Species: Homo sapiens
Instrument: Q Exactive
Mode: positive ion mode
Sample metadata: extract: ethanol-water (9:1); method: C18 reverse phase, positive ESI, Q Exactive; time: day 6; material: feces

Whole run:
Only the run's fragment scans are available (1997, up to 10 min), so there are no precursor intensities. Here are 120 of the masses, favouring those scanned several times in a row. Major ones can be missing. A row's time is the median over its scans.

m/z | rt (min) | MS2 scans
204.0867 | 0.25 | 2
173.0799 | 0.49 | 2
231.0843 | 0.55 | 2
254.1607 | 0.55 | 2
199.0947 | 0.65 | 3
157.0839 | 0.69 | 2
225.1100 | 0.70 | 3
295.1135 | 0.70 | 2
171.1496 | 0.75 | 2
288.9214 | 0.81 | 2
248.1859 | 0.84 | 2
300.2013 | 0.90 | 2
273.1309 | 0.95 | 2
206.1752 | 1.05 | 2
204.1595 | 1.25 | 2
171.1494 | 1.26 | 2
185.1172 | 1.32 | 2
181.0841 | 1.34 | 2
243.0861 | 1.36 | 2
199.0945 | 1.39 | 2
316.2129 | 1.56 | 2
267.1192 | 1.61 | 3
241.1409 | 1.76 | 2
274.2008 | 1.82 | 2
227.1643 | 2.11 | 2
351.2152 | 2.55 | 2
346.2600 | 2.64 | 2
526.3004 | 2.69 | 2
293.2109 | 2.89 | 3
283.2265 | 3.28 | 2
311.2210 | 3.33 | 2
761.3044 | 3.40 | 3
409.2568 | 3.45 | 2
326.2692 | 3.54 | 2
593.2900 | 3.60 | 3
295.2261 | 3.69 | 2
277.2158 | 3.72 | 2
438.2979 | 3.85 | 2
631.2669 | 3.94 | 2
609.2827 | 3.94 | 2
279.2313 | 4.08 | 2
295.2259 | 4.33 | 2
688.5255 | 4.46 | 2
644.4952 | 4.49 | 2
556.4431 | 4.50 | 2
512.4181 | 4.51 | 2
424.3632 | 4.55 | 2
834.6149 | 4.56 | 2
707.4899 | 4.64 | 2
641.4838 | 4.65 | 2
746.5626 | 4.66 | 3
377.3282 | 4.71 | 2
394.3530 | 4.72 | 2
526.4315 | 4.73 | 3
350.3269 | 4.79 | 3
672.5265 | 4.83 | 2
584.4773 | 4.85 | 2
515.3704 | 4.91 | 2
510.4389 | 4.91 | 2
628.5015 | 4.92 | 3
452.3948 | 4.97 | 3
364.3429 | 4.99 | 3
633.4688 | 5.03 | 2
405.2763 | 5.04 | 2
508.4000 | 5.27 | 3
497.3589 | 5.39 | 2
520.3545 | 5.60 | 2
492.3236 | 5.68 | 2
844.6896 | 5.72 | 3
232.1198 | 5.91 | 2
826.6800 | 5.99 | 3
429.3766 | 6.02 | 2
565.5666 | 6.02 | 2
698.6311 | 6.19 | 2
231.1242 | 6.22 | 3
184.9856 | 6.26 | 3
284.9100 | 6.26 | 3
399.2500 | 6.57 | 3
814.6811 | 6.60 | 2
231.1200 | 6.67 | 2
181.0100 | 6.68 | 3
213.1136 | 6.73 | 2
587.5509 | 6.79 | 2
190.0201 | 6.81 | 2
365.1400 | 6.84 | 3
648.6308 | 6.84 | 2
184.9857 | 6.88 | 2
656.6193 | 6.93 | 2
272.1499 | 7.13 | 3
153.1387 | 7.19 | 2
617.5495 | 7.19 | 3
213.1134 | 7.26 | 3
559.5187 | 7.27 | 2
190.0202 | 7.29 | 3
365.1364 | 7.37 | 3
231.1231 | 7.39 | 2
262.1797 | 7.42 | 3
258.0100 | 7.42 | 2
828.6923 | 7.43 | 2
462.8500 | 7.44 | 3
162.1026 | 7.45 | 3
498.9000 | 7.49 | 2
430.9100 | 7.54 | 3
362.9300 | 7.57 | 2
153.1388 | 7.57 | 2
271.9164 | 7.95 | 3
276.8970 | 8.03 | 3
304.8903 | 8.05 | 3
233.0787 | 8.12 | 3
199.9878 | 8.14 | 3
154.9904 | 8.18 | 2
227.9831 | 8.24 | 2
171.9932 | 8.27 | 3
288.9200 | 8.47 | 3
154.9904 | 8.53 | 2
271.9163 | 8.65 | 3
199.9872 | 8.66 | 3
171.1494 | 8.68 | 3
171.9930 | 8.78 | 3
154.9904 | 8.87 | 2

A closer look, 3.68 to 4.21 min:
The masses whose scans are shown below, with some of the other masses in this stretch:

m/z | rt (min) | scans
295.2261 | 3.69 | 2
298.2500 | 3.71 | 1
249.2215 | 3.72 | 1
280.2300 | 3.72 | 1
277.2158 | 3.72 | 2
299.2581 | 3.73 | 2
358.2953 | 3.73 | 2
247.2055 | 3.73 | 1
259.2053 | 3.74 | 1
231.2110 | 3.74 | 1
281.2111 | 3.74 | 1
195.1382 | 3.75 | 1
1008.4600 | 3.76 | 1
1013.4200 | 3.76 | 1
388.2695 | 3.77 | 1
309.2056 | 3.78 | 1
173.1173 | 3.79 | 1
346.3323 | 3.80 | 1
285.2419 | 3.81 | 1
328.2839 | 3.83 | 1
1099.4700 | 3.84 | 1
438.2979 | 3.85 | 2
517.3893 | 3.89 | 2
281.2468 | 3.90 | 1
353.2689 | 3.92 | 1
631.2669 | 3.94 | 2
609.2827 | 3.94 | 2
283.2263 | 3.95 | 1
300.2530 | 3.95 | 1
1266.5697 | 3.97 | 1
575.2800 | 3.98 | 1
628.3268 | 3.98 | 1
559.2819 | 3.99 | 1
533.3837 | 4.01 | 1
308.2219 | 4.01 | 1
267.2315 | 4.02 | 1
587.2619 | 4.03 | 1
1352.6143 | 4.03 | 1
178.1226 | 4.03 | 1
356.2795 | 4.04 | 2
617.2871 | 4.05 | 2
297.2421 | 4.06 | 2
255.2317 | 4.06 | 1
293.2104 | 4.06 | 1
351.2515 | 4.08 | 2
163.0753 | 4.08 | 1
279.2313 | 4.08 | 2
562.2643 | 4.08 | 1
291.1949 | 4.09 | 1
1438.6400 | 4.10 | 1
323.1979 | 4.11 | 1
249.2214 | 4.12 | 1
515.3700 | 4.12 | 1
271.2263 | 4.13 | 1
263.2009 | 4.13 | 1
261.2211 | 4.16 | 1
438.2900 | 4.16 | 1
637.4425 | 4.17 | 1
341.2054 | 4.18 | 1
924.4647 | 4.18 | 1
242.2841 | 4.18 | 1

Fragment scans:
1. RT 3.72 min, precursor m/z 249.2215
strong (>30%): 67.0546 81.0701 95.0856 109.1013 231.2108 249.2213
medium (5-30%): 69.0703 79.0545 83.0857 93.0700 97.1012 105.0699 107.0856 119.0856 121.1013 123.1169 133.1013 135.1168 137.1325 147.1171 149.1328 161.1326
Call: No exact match. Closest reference: FA 18:2 ([M+H-H2O]+ 263.2369), shifted by -14.0157 (-CH2). Ion formula C17H29O+. The scaffold is a hypothesis.
Peak formulas, by exact mass: 249.2213 C17H29O+ precursor; 231.2108 C17H27+ (loss of H2O); 161.1326 C12H17+ (loss of C5H12O); 149.1328 C11H17+ (loss of C6H12O); 147.1171 C11H15+ (loss of C6H14O); 137.1325 C10H17+ (loss of C7H12O); 135.1168 C10H15+ (loss of C7H14O); 133.1013 C10H13+ (loss of C7H16O); 123.1169 C9H15+ (loss of C8H14O); 121.1013 C9H13+ (loss of C8H16O); 119.0856 C9H11+ (loss of C8H18O); 109.1013 C8H13+ (loss of C9H16O); 107.0856 C8H11+ (loss of C9H18O); 105.0699 C8H9+ (loss of C9H20O); 97.1012 C7H13+ (loss of C10H16O); 95.0856 C7H11+ (loss of C10H18O); 93.0700 C7H9+ (loss of C10H20O); 83.0857 C6H11+ (loss of C11H18O); 81.0701 C6H9+ (loss of C11H20O); 79.0545 C6H7+ (loss of C11H22O); 69.0703 C5H9+ (loss of C12H20O); 67.0546 C5H7+ (loss of C12H22O)

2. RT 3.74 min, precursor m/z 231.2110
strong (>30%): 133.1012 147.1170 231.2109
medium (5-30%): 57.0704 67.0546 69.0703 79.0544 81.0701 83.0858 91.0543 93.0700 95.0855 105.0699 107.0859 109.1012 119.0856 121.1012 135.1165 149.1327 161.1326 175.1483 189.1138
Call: Composition C17H27+; not identified further. Estimated probability 1.00.
Peak formulas, by exact mass: 231.2109 C17H27+ precursor; 175.1483 C13H19+ (loss of C4H8); 161.1326 C12H17+ (loss of C5H10); 149.1327 C11H17+ (loss of C6H10); 147.1170 C11H15+ (loss of C6H12); 135.1165 C10H15+ (loss of C7H12); 133.1012 C10H13+ (loss of C7H14); 121.1012 C9H13+ (loss of C8H14); 119.0856 C9H11+ (loss of C8H16); 109.1012 C8H13+ (loss of C9H14); 107.0859 C8H11+ (loss of C9H16); 105.0699 C8H9+ (loss of C9H18); 95.0855 C7H11+ (loss of C10H16); 93.0700 C7H9+ (loss of C10H18); 91.0543 C7H7+ (loss of C10H20); 83.0858 C6H11+ (loss of C11H16); 81.0701 C6H9+ (loss of C11H18); 79.0544 C6H7+ (loss of C11H20); 69.0703 C5H9+ (loss of C12H18); 67.0546 C5H7+ (loss of C12H20); 57.0704 C4H9+ (loss of C13H18)

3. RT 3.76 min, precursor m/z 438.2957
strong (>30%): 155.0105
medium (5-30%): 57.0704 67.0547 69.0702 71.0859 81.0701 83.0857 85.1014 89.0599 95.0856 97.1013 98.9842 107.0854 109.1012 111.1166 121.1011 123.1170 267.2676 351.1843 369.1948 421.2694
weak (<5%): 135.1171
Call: Composition C21H45NO6P+; not identified further. Estimated probability 0.99.
Candidates for C21H41O6P [M+NH4]+, with the chance of each: CPA(18:0/0:0), CCCCCCCCCCCCCCCCCC(=O)OCC1COP(=O)(O)O1 (0.45); CCCCCCCC=CCCCCCCCCC1OCC(COP(=O)(O)O)O1 (0.03); not listed (0.52)
Peak formulas, by exact mass: 421.2694 C21H42O6P+ (loss of NH3); 267.2676 C18H35O+ (loss of C3H10NO5P); 155.0105 C3H8O5P+; 135.1171 C10H15+; 123.1170 C9H15+; 121.1011 C9H13+; 111.1166 C8H15+; 109.1012 C8H13+; 107.0854 C8H11+; 98.9842 H4O4P+; 97.1013 C7H13+; 95.0856 C7H11+; 85.1014 C6H13+; 83.0857 C6H11+; 81.0701 C6H9+; 71.0859 C5H11+; 69.0702 C5H9+; 67.0547 C5H7+; 57.0704 C4H9+

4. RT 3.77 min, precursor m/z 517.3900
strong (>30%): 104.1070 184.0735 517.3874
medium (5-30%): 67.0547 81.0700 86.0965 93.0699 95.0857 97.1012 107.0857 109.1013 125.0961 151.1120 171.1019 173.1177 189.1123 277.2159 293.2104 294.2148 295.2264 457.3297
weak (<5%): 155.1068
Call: Fragments with one fitting formula: 109.1013 C8H13+, 107.0857 C8H11+, 104.1070 C5H14NO+, 97.1012 C7H13+, 95.0857 C7H11+, 93.0699 C7H9+, 86.0965 C5H12N+, 81.0700 C6H9+, 67.0547 C5H7+.

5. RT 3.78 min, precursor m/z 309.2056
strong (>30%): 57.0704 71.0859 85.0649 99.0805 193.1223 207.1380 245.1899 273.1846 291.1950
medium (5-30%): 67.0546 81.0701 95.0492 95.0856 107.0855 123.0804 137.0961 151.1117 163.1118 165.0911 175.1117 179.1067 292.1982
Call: A weak lead: FA 18:4;O2, C18H28O4, [M+H]+. Estimated probability 0.67.
Peak formulas, by exact mass: 291.1950 C18H27O3+ (loss of H2O); 273.1846 C18H25O2+ (loss of 2 H2O); 245.1899 C17H25O+ (loss of CH2O2 + H2O); 207.1380 C13H19O2+ (loss of C5H10O2); 193.1223 C12H17O2+ (loss of C6H12O2); 179.1067 C11H15O2+ (loss of C7H14O2); 175.1117 C12H15O+ (loss of C6H14O3); 165.0911 C10H13O2+ (loss of C8H16O2); 163.1118 C11H15O+ (loss of C7H14O3); 151.1117 C10H15O+ (loss of C8H14O3); 137.0961 C9H13O+ (loss of C9H16O3); 123.0804 C8H11O+ (loss of C10H18O3); 107.0855 C8H11+; 99.0805 C6H11O+; 95.0856 C7H11+; 95.0492 C6H7O+; 85.0649 C5H9O+; 81.0701 C6H9+; 71.0859 C5H11+; 67.0546 C5H7+; 57.0704 C4H9+

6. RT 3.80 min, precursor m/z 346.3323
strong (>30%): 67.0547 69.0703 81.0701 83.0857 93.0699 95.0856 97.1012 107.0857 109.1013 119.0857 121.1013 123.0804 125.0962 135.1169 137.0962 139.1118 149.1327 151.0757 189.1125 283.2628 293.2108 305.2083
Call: Fragments with one fitting formula: 135.1169 C10H15+, 121.1013 C9H13+, 119.0857 C9H11+, 109.1013 C8H13+, 107.0857 C8H11+, 97.1012 C7H13+, 95.0856 C7H11+, 93.0699 C7H9+, 83.0857 C6H11+, 81.0701 C6H9+, 69.0703 C5H9+, 67.0547 C5H7+. Formula candidates: C20H44NO3+ 0.40.

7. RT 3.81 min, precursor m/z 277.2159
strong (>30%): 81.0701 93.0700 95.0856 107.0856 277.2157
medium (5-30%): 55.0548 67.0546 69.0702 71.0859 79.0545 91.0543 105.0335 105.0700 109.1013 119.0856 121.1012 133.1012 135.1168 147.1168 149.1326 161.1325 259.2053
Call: Composition C18H29O2+; not identified further. Estimated probability 1.00.
Peak formulas, by exact mass: 277.2157 C18H29O2+ precursor; 259.2053 C18H27O+ (loss of H2O); 161.1325 C12H17+ (loss of C6H12O2); 149.1326 C11H17+ (loss of C7H12O2); 147.1168 C11H15+ (loss of C7H14O2); 135.1168 C10H15+ (loss of C8H14O2); 133.1012 C10H13+ (loss of C8H16O2); 121.1012 C9H13+ (loss of C9H16O2); 119.0856 C9H11+ (loss of C9H18O2); 109.1013 C8H13+ (loss of C10H16O2); 107.0856 C8H11+ (loss of C10H18O2); 105.0700 C8H9+ (loss of C10H20O2); 105.0335 C7H5O+ (loss of C11H24O); 95.0856 C7H11+ (loss of C11H18O2); 93.0700 C7H9+ (loss of C11H20O2); 91.0543 C7H7+ (loss of C11H22O2); 81.0701 C6H9+ (loss of C12H20O2); 79.0545 C6H7+ (loss of C12H22O2); 71.0859 C5H11+; 69.0702 C5H9+; 67.0546 C5H7+; 55.0548 C4H7+

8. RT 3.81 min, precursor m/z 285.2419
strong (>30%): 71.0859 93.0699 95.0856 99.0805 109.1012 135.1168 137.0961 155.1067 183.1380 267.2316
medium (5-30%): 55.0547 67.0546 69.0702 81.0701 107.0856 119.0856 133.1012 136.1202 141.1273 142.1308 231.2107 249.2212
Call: Composition C17H33O3+; not identified further. Estimated probability 0.98.
Peak formulas, by exact mass: 267.2316 C17H31O2+ (loss of H2O); 249.2212 C17H29O+ (loss of 2 H2O); 231.2107 C17H27+ (loss of 3 H2O); 183.1380 C11H19O2+ (loss of C6H14O); 155.1067 C9H15O2+ (loss of C8H18O); 141.1273 C9H17O+ (loss of C8H16O2); 137.0961 C9H13O+; 135.1168 C10H15+; 133.1012 C10H13+; 119.0856 C9H11+; 109.1012 C8H13+ (loss of C9H20O3); 107.0856 C8H11+; 99.0805 C6H11O+ (loss of C11H22O2); 95.0856 C7H11+ (loss of C10H22O3); 93.0699 C7H9+; 81.0701 C6H9+; 71.0859 C5H11+; 69.0702 C5H9+; 67.0546 C5H7+; 55.0547 C4H7+

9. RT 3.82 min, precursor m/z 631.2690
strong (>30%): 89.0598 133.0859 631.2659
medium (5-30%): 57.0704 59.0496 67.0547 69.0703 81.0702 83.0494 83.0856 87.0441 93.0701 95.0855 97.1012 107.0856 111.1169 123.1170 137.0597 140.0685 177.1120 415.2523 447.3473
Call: Fragments with one fitting formula: 123.1170 C9H15+, 111.1169 C8H15+, 107.0856 C8H11+, 97.1012 C7H13+, 95.0855 C7H11+, 93.0701 C7H9+, 89.0598 C4H9O2+, 87.0441 C4H7O2+, 83.0856 C6H11+, 81.0702 C6H9+, 69.0703 C5H9+, 67.0547 C5H7+, 59.0496 C3H7O+, 57.0704 C4H9+.

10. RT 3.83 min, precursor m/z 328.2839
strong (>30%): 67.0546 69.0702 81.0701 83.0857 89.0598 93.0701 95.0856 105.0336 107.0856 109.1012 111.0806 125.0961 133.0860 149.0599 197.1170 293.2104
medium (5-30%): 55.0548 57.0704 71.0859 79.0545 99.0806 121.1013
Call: Best ion formula, uncertain: C19H38NO3+. Estimated probability 0.55.
Peak formulas, by exact mass: 125.0961 C8H13O+; 121.1013 C9H13+; 111.0806 C7H11O+; 109.1012 C8H13+; 107.0856 C8H11+; 105.0336 C7H5O+; 99.0806 C6H11O+; 95.0856 C7H11+; 93.0701 C7H9+; 83.0857 C6H11+; 81.0701 C6H9+; 79.0545 C6H7+; 71.0859 C5H11+; 69.0702 C5H9+; 67.0546 C5H7+; 57.0704 C4H9+; 55.0548 C4H7+

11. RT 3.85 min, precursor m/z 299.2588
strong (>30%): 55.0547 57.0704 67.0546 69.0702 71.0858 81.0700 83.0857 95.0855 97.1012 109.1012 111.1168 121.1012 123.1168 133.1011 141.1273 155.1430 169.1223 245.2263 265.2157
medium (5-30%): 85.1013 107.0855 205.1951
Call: Composition C18H35O3+; not identified further. Estimated probability 1.00.
Peak formulas, by exact mass: 265.2157 C17H29O2+; 245.2263 C18H29+ (loss of 3 H2O); 205.1951 C15H25+; 169.1223 C10H17O2+ (loss of C8H18O); 155.1430 C10H19O+ (loss of C8H16O2); 141.1273 C9H17O+ (loss of C9H18O2); 133.1011 C10H13+; 123.1168 C9H15+ (loss of C9H20O3); 121.1012 C9H13+; 111.1168 C8H15+ (loss of C10H20O3); 109.1012 C8H13+ (loss of C10H22O3); 107.0855 C8H11+; 97.1012 C7H13+; 95.0855 C7H11+; 85.1013 C6H13+; 83.0857 C6H11+; 81.0700 C6H9+; 71.0858 C5H11+; 69.0702 C5H9+; 67.0546 C5H7+; 57.0704 C4H9+; 55.0547 C4H7+

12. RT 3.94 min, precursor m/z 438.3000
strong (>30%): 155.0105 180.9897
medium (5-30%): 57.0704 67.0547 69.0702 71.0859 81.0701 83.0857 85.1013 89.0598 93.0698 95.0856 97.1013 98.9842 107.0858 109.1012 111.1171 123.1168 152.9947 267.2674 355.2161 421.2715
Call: Composition C21H45NO6P+; not identified further. Estimated probability 0.99.
Candidates for C21H41O6P [M+NH4]+, with the chance of each: CPA(18:0/0:0), CCCCCCCCCCCCCCCCCC(=O)OCC1COP(=O)(O)O1 (0.45); CCCCCCCC=CCCCCCCCCC1OCC(COP(=O)(O)O)O1 (0.03); not listed (0.52)
Peak formulas, by exact mass: 421.2715 C21H42O6P+ (loss of NH3); 267.2674 C18H35O+ (loss of C3H10NO5P); 180.9897 C4H6O6P+; 155.0105 C3H8O5P+; 152.9947 C3H6O5P+; 123.1168 C9H15+; 111.1171 C8H15+; 109.1012 C8H13+; 107.0858 C8H11+; 98.9842 H4O4P+; 97.1013 C7H13+; 95.0856 C7H11+; 93.0698 C7H9+; 85.1013 C6H13+; 83.0857 C6H11+; 81.0701 C6H9+; 71.0859 C5H11+; 69.0702 C5H9+; 67.0547 C5H7+; 57.0704 C4H9+

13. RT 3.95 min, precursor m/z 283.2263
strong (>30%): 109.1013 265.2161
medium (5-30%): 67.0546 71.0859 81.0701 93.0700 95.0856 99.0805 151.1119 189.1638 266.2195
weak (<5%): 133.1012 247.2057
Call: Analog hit: FA 18:2;O | [M+H]+ | delta -14.0157 | -CH2. That gives C17H30O3 ([M+H]+). The link is tentative.
Peak formulas, by exact mass: 265.2161 C17H29O2+ (loss of H2O); 247.2057 C17H27O+ (loss of 2 H2O); 151.1119 C10H15O+ (loss of C7H16O2); 133.1012 C10H13+; 109.1013 C8H13+ (loss of C9H18O3); 99.0805 C6H11O+ (loss of C11H20O2); 95.0856 C7H11+ (loss of C10H20O3); 93.0700 C7H9+ (loss of C10H22O3); 81.0701 C6H9+; 67.0546 C5H7+

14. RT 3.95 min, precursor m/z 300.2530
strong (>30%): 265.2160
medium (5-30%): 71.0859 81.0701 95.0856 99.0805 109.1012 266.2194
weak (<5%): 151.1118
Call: Comes out with scan 13, and together they fit one molecule, C17H30O3, as [M+H]+ there and [M+NH4]+ here. So this ion is probably C17H34NO3+.
Peak formulas, by exact mass: 265.2160 C17H29O2+ (loss of H2O + NH3); 151.1118 C10H15O+; 109.1012 C8H13+ (loss of C9H21NO3); 99.0805 C6H11O+; 95.0856 C7H11+; 81.0701 C6H9+; 71.0859 C5H11+

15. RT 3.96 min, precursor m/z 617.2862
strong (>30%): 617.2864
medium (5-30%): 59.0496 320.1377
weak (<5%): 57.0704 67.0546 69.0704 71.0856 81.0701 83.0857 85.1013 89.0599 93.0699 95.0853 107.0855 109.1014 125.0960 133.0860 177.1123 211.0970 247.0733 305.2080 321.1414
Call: Composition C38H42NaO6+; not identified further. This ion alone may not settle the call. Estimated probability 0.95.
Peak formulas, by exact mass: 617.2864 C38H42NaO6+ precursor; 320.1377 C19H21NaO3+•; 305.2080 C17H30NaO3+; 247.0733 C15H12NaO2+; 211.0970 C11H15O4+; 125.0960 C8H13O+; 109.1014 C8H13+; 107.0855 C8H11+; 95.0853 C7H11+; 93.0699 C7H9+; 85.1013 C6H13+; 83.0857 C6H11+; 81.0701 C6H9+; 71.0856 C5H11+; 69.0704 C5H9+; 67.0546 C5H7+; 59.0496 C3H7O+; 57.0704 C4H9+

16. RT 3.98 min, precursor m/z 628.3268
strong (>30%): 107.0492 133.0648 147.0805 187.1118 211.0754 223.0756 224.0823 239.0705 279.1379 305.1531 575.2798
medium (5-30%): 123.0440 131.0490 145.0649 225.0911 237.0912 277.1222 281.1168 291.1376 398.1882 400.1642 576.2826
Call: Ion C38H46NO7+, likely [M+NH4]+ of C38H42O7; structure open. Estimated probability 0.95.
Candidates for C38H42O7 [M+NH4]+, with the chance of each: Oc1ccc(C=CC(C(O)CCCc2ccc(O)cc2)C2C(O)CC(CCc3ccc(O)cc3)OC2c2ccc(O)cc2)cc1 (0.11); not listed (0.89)
Peak formulas, by exact mass: 575.2798 C38H39O5+ (loss of 2 H2O + NH3); 400.1642 C26H24O4+•; 398.1882 C27H26O3+•; 305.1531 C21H21O2+; 291.1376 C20H19O2+; 281.1168 C18H17O3+; 279.1379 C19H19O2+; 277.1222 C19H17O2+; 239.0705 C15H11O3+; 237.0912 C16H13O2+; 225.0911 C15H13O2+; 224.0823 C15H12O2+•; 223.0756 C15H11O2+; 211.0754 C14H11O2+; 187.1118 C13H15O+; 147.0805 C10H11O+; 145.0649 C10H9O+; 133.0648 C9H9O+; 131.0490 C9H7O+; 123.0440 C7H7O2+; 107.0492 C7H7O+

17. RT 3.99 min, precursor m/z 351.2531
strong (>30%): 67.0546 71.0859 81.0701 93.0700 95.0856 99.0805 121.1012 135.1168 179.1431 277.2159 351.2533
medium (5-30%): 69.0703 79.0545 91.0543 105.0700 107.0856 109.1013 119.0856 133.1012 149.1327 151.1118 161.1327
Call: Composition C21H35O4+; not identified further. Estimated probability 1.00.
Peak formulas, by exact mass: 351.2533 C21H35O4+ precursor; 277.2159 C18H29O2+ (loss of C3H6O2); 179.1431 C12H19O+ (loss of C9H16O3); 161.1327 C12H17+ (loss of C9H18O4); 151.1118 C10H15O+; 149.1327 C11H17+; 135.1168 C10H15+; 133.1012 C10H13+; 121.1012 C9H13+; 119.0856 C9H11+; 109.1013 C8H13+; 107.0856 C8H11+; 105.0700 C8H9+; 99.0805 C6H11O+; 95.0856 C7H11+; 93.0700 C7H9+; 91.0543 C7H7+; 81.0701 C6H9+; 79.0545 C6H7+; 71.0859 C5H11+; 69.0703 C5H9+; 67.0546 C5H7+

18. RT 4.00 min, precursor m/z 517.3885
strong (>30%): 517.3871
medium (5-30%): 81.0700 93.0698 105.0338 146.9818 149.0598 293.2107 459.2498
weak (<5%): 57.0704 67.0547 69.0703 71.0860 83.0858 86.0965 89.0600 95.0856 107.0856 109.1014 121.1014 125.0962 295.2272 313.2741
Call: Fragments with one fitting formula: 121.1014 C9H13+, 109.1014 C8H13+, 107.0856 C8H11+, 95.0856 C7H11+, 93.0698 C7H9+, 89.0600 C4H9O2+, 86.0965 C5H12N+, 83.0858 C6H11+, 81.0700 C6H9+, 71.0860 C5H11+, 69.0703 C5H9+, 67.0547 C5H7+, 57.0704 C4H9+.

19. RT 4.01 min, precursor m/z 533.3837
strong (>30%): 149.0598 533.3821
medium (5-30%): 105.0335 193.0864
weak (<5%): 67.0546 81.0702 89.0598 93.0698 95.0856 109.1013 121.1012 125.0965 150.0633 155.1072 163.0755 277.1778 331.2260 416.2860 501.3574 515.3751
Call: Best ion formula, uncertain: C32H53O6+. Estimated probability 0.76.
Peak formulas, by exact mass: 533.3821 C32H53O6+ precursor; 515.3751 C32H51O5+ (loss of H2O); 501.3574 C31H49O5+ (loss of CH4O); 331.2260 C21H31O3+; 193.0864 C11H13O3+; 163.0755 C10H11O2+; 155.1072 C9H15O2+; 149.0598 C9H9O2+; 125.0965 C8H13O+; 121.1012 C9H13+; 109.1013 C8H13+; 105.0335 C7H5O+; 95.0856 C7H11+; 93.0698 C7H9+; 81.0702 C6H9+; 67.0546 C5H7+

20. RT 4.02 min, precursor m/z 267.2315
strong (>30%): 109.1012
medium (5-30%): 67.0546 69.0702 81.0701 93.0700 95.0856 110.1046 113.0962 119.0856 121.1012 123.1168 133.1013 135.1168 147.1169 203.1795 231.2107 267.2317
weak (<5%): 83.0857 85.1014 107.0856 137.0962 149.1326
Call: Composition C17H31O2+; not identified further. Estimated probability 1.00.
Peak formulas, by exact mass: 267.2317 C17H31O2+ precursor; 231.2107 C17H27+ (loss of 2 H2O); 203.1795 C15H23+; 149.1326 C11H17+ (loss of C6H14O2); 137.0962 C9H13O+ (loss of C8H18O); 135.1168 C10H15+ (loss of C7H16O2); 133.1013 C10H13+; 123.1168 C9H15+ (loss of C8H16O2); 121.1012 C9H13+ (loss of C8H18O2); 119.0856 C9H11+; 113.0962 C7H13O+ (loss of C10H18O); 109.1012 C8H13+ (loss of C9H18O2); 107.0856 C8H11+ (loss of C9H20O2); 95.0856 C7H11+ (loss of C10H20O2); 93.0700 C7H9+ (loss of C10H22O2); 85.1014 C6H13+ (loss of C11H18O2); 83.0857 C6H11+ (loss of C11H20O2); 81.0701 C6H9+ (loss of C11H22O2); 69.0702 C5H9+ (loss of C12H22O2); 67.0546 C5H7+

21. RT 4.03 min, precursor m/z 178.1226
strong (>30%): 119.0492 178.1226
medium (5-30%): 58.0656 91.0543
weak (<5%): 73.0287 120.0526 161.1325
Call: Composition C11H16NO+; not identified further. Estimated probability 1.00.
Candidates for C11H16NO [M]+, with the chance of each: (3-formylphenyl)methyl-trimethylazanium, C[N+](C)(C)Cc1cccc(C=O)c1 (0.34); (2-formylphenyl)methyl-trimethylazanium, C[N+](C)(C)Cc1ccccc1C=O (0.27); trimethyl(phenacyl)azanium, C[N+](C)(C)CC(=O)c1ccccc1 (0.16); (4-formylphenyl)methyl-trimethylazanium, C[N+](C)(C)Cc1ccc(C=O)cc1 (0.04); not listed (0.19)
Peak formulas, by exact mass: 178.1226 C11H16NO+ precursor; 119.0492 C8H7O+ (loss of C3H9N); 91.0543 C7H7+ (loss of C4H9NO); 58.0656 C3H8N+ (loss of C8H8O)

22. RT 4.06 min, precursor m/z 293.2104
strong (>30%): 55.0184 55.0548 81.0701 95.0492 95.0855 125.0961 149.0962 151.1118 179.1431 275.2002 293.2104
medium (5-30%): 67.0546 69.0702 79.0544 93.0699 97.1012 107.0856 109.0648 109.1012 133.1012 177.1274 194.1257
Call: Composition C18H29O3+; not identified further. Estimated probability 1.00. Likely class: Fatty Acyls.
Peak formulas, by exact mass: 293.2104 C18H29O3+ precursor; 275.2002 C18H27O2+ (loss of H2O); 179.1431 C12H19O+ (loss of C6H10O2); 177.1274 C12H17O+ (loss of C6H12O2); 151.1118 C10H15O+ (loss of C8H14O2); 149.0962 C10H13O+ (loss of C8H16O2); 133.1012 C10H13+ (loss of C8H16O3); 125.0961 C8H13O+ (loss of C10H16O2); 109.1012 C8H13+ (loss of C10H16O3); 109.0648 C7H9O+ (loss of C11H20O2); 107.0856 C8H11+ (loss of C10H18O3); 97.1012 C7H13+ (loss of C11H16O3); 95.0855 C7H11+ (loss of C11H18O3); 95.0492 C6H7O+ (loss of C12H22O2); 93.0699 C7H9+; 81.0701 C6H9+; 79.0544 C6H7+; 69.0702 C5H9+; 67.0546 C5H7+; 55.0548 C4H7+; 55.0184 C3H3O+

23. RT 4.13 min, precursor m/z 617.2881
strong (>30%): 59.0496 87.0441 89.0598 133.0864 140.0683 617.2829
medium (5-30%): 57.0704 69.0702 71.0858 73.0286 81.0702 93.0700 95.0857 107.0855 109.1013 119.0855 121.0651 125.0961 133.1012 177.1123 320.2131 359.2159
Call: Best ion formula, uncertain: C38H42NaO6+. This ion alone may not settle the call. Estimated probability 0.71.
Peak formulas, by exact mass: 617.2829 C38H42NaO6+ precursor; 133.1012 C10H13+; 125.0961 C8H13O+; 121.0651 C8H9O+; 119.0855 C9H11+; 109.1013 C8H13+; 107.0855 C8H11+; 95.0857 C7H11+; 93.0700 C7H9+; 87.0441 C4H7O2+; 81.0702 C6H9+; 73.0286 C3H5O2+; 71.0858 C5H11+; 69.0702 C5H9+; 59.0496 C3H7O+; 57.0704 C4H9+

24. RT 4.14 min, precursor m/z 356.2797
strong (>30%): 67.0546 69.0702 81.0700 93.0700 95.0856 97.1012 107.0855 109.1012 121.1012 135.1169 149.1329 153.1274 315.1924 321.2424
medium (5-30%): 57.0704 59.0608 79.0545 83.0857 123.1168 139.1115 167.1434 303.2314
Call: Ion C20H38NO4+, likely [M+NH4]+ of C20H34O4; structure open. Estimated probability 0.94.
Peak formulas, by exact mass: 321.2424 C20H33O3+ (loss of H2O + NH3); 303.2314 C20H31O2+ (loss of 2 H2O + NH3); 167.1434 C11H19O+ (loss of C9H19NO3); 153.1274 C10H17O+; 149.1329 C11H17+; 139.1115 C9H15O+; 135.1169 C10H15+; 123.1168 C9H15+; 121.1012 C9H13+; 109.1012 C8H13+; 107.0855 C8H11+; 97.1012 C7H13+; 95.0856 C7H11+; 93.0700 C7H9+; 83.0857 C6H11+; 81.0700 C6H9+; 79.0545 C6H7+; 69.0702 C5H9+; 67.0546 C5H7+; 57.0704 C4H9+

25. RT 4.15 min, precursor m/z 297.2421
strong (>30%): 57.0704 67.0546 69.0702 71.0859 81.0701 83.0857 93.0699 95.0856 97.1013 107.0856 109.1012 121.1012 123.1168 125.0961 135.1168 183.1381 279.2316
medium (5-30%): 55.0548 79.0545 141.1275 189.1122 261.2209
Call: Composition C18H33O3+; not identified further. Estimated probability 1.00.
Peak formulas, by exact mass: 279.2316 C18H31O2+ (loss of H2O); 261.2209 C18H29O+ (loss of 2 H2O); 183.1381 C11H19O2+ (loss of C7H14O); 141.1275 C9H17O+ (loss of C9H16O2); 135.1168 C10H15+ (loss of C8H18O3); 125.0961 C8H13O+ (loss of C10H20O2); 123.1168 C9H15+ (loss of C9H18O3); 121.1012 C9H13+ (loss of C9H20O3); 109.1012 C8H13+ (loss of C10H20O3); 107.0856 C8H11+ (loss of C10H22O3); 97.1013 C7H13+; 95.0856 C7H11+; 93.0699 C7H9+; 83.0857 C6H11+; 81.0701 C6H9+; 79.0545 C6H7+; 71.0859 C5H11+; 69.0702 C5H9+; 67.0546 C5H7+; 57.0704 C4H9+; 55.0548 C4H7+

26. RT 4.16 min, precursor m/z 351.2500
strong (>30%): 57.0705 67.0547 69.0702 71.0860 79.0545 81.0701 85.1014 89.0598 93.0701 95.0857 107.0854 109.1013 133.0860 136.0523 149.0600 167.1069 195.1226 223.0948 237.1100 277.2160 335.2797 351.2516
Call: Ion C21H35O4+, likely [M+H]+ of C21H34O4; structure open. A better scan would help confirm this. Estimated probability 0.79.
Peak formulas, by exact mass: 351.2516 C21H35O4+ precursor; 277.2160 C18H29O2+ (loss of C3H6O2); 167.1069 C10H15O2+ (loss of C11H20O2); 149.0600 C9H9O2+; 136.0523 C8H8O2+•; 109.1013 C8H13+; 107.0854 C8H11+; 95.0857 C7H11+; 93.0701 C7H9+; 85.1014 C6H13+; 81.0701 C6H9+; 79.0545 C6H7+; 71.0860 C5H11+; 69.0702 C5H9+; 67.0547 C5H7+; 57.0705 C4H9+

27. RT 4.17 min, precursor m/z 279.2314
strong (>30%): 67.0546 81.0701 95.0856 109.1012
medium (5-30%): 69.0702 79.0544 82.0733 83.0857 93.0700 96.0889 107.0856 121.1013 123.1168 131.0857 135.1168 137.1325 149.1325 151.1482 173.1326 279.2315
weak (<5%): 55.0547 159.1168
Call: Composition C18H31O2+; not identified further. Estimated probability 1.00. Likely class: Fatty Acyls.
Peak formulas, by exact mass: 279.2315 C18H31O2+ precursor; 151.1482 C11H19+ (loss of C7H12O2); 149.1325 C11H17+ (loss of C7H14O2); 137.1325 C10H17+ (loss of C8H14O2); 135.1168 C10H15+ (loss of C8H16O2); 131.0857 C10H11+; 123.1168 C9H15+ (loss of C9H16O2); 121.1013 C9H13+ (loss of C9H18O2); 109.1012 C8H13+ (loss of C10H18O2); 107.0856 C8H11+ (loss of C10H20O2); 95.0856 C7H11+ (loss of C11H20O2); 93.0700 C7H9+ (loss of C11H22O2); 83.0857 C6H11+ (loss of C12H20O2); 81.0701 C6H9+ (loss of C12H22O2); 79.0544 C6H7+; 69.0702 C5H9+; 67.0546 C5H7+; 55.0547 C4H7+

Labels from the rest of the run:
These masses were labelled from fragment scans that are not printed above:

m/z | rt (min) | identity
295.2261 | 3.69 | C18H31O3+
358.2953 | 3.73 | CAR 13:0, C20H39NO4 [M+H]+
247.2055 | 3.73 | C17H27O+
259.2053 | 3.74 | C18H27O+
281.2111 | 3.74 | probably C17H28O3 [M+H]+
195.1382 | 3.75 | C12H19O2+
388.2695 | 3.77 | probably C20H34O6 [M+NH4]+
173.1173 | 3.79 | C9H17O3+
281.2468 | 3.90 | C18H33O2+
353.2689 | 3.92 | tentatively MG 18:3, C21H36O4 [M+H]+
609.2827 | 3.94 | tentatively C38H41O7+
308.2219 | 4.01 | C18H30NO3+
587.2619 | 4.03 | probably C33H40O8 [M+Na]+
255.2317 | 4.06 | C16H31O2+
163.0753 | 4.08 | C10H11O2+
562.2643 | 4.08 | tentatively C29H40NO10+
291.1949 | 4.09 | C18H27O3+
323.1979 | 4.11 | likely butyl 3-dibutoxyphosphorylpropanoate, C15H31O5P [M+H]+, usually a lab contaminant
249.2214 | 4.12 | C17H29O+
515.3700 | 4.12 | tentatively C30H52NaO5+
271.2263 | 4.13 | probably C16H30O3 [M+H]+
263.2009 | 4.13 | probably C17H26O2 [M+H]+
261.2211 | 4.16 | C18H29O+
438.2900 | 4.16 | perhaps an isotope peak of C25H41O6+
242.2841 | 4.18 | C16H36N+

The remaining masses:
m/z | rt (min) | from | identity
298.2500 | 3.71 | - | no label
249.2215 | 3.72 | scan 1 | C17H29O+
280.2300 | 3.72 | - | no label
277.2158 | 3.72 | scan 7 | C18H29O2+
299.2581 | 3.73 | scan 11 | C18H35O3+
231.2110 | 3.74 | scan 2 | C17H27+
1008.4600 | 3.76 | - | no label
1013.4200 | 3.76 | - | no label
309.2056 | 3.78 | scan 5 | tentatively FA 18:4;O2, C18H28O4 [M+H]+
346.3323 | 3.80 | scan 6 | no label
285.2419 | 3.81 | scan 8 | C17H33O3+
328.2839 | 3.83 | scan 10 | tentatively C19H38NO3+
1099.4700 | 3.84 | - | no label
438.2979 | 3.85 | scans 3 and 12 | C21H45NO6P+
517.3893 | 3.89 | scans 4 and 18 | no label
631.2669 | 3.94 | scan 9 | no label
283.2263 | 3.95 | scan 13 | probably C17H30O3 [M+H]+
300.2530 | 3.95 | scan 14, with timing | probably [M+NH4]+ of the molecule that gives 283.2263 (C17H30O3)
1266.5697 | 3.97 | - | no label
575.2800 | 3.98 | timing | probably [M+H-2H2O]+ of the molecule that gives 628.3268 (C38H42O7)
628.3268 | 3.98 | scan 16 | probably C38H42O7 [M+NH4]+
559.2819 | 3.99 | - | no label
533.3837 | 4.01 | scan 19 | tentatively C32H53O6+
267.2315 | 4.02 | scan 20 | C17H31O2+
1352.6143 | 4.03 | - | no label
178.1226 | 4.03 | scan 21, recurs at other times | C11H16NO+ (perhaps background, or a peak's tail)
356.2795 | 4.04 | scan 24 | probably C20H34O4 [M+NH4]+
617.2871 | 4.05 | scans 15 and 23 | probably C38H42NaO6+
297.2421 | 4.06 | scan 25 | C18H33O3+
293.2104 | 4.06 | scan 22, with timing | C18H29O3+, though it may just be [M+Na]+ of the molecule that gives 271.2263 (C16H30O3)
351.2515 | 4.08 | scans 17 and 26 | probably C21H34O4 [M+H]+
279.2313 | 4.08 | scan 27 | C18H31O2+
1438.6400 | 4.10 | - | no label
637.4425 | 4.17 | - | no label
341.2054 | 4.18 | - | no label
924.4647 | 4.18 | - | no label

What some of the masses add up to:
- At 3.95 min, 2 masses probably come from one molecule, C17H30O3: 283.2263 [M+H]+ and 300.2530 [M+NH4]+.
- At 3.98 min, 2 masses probably come from one molecule, C38H42O7: 628.3268 [M+NH4]+ and 575.2800 [M+H-2H2O]+.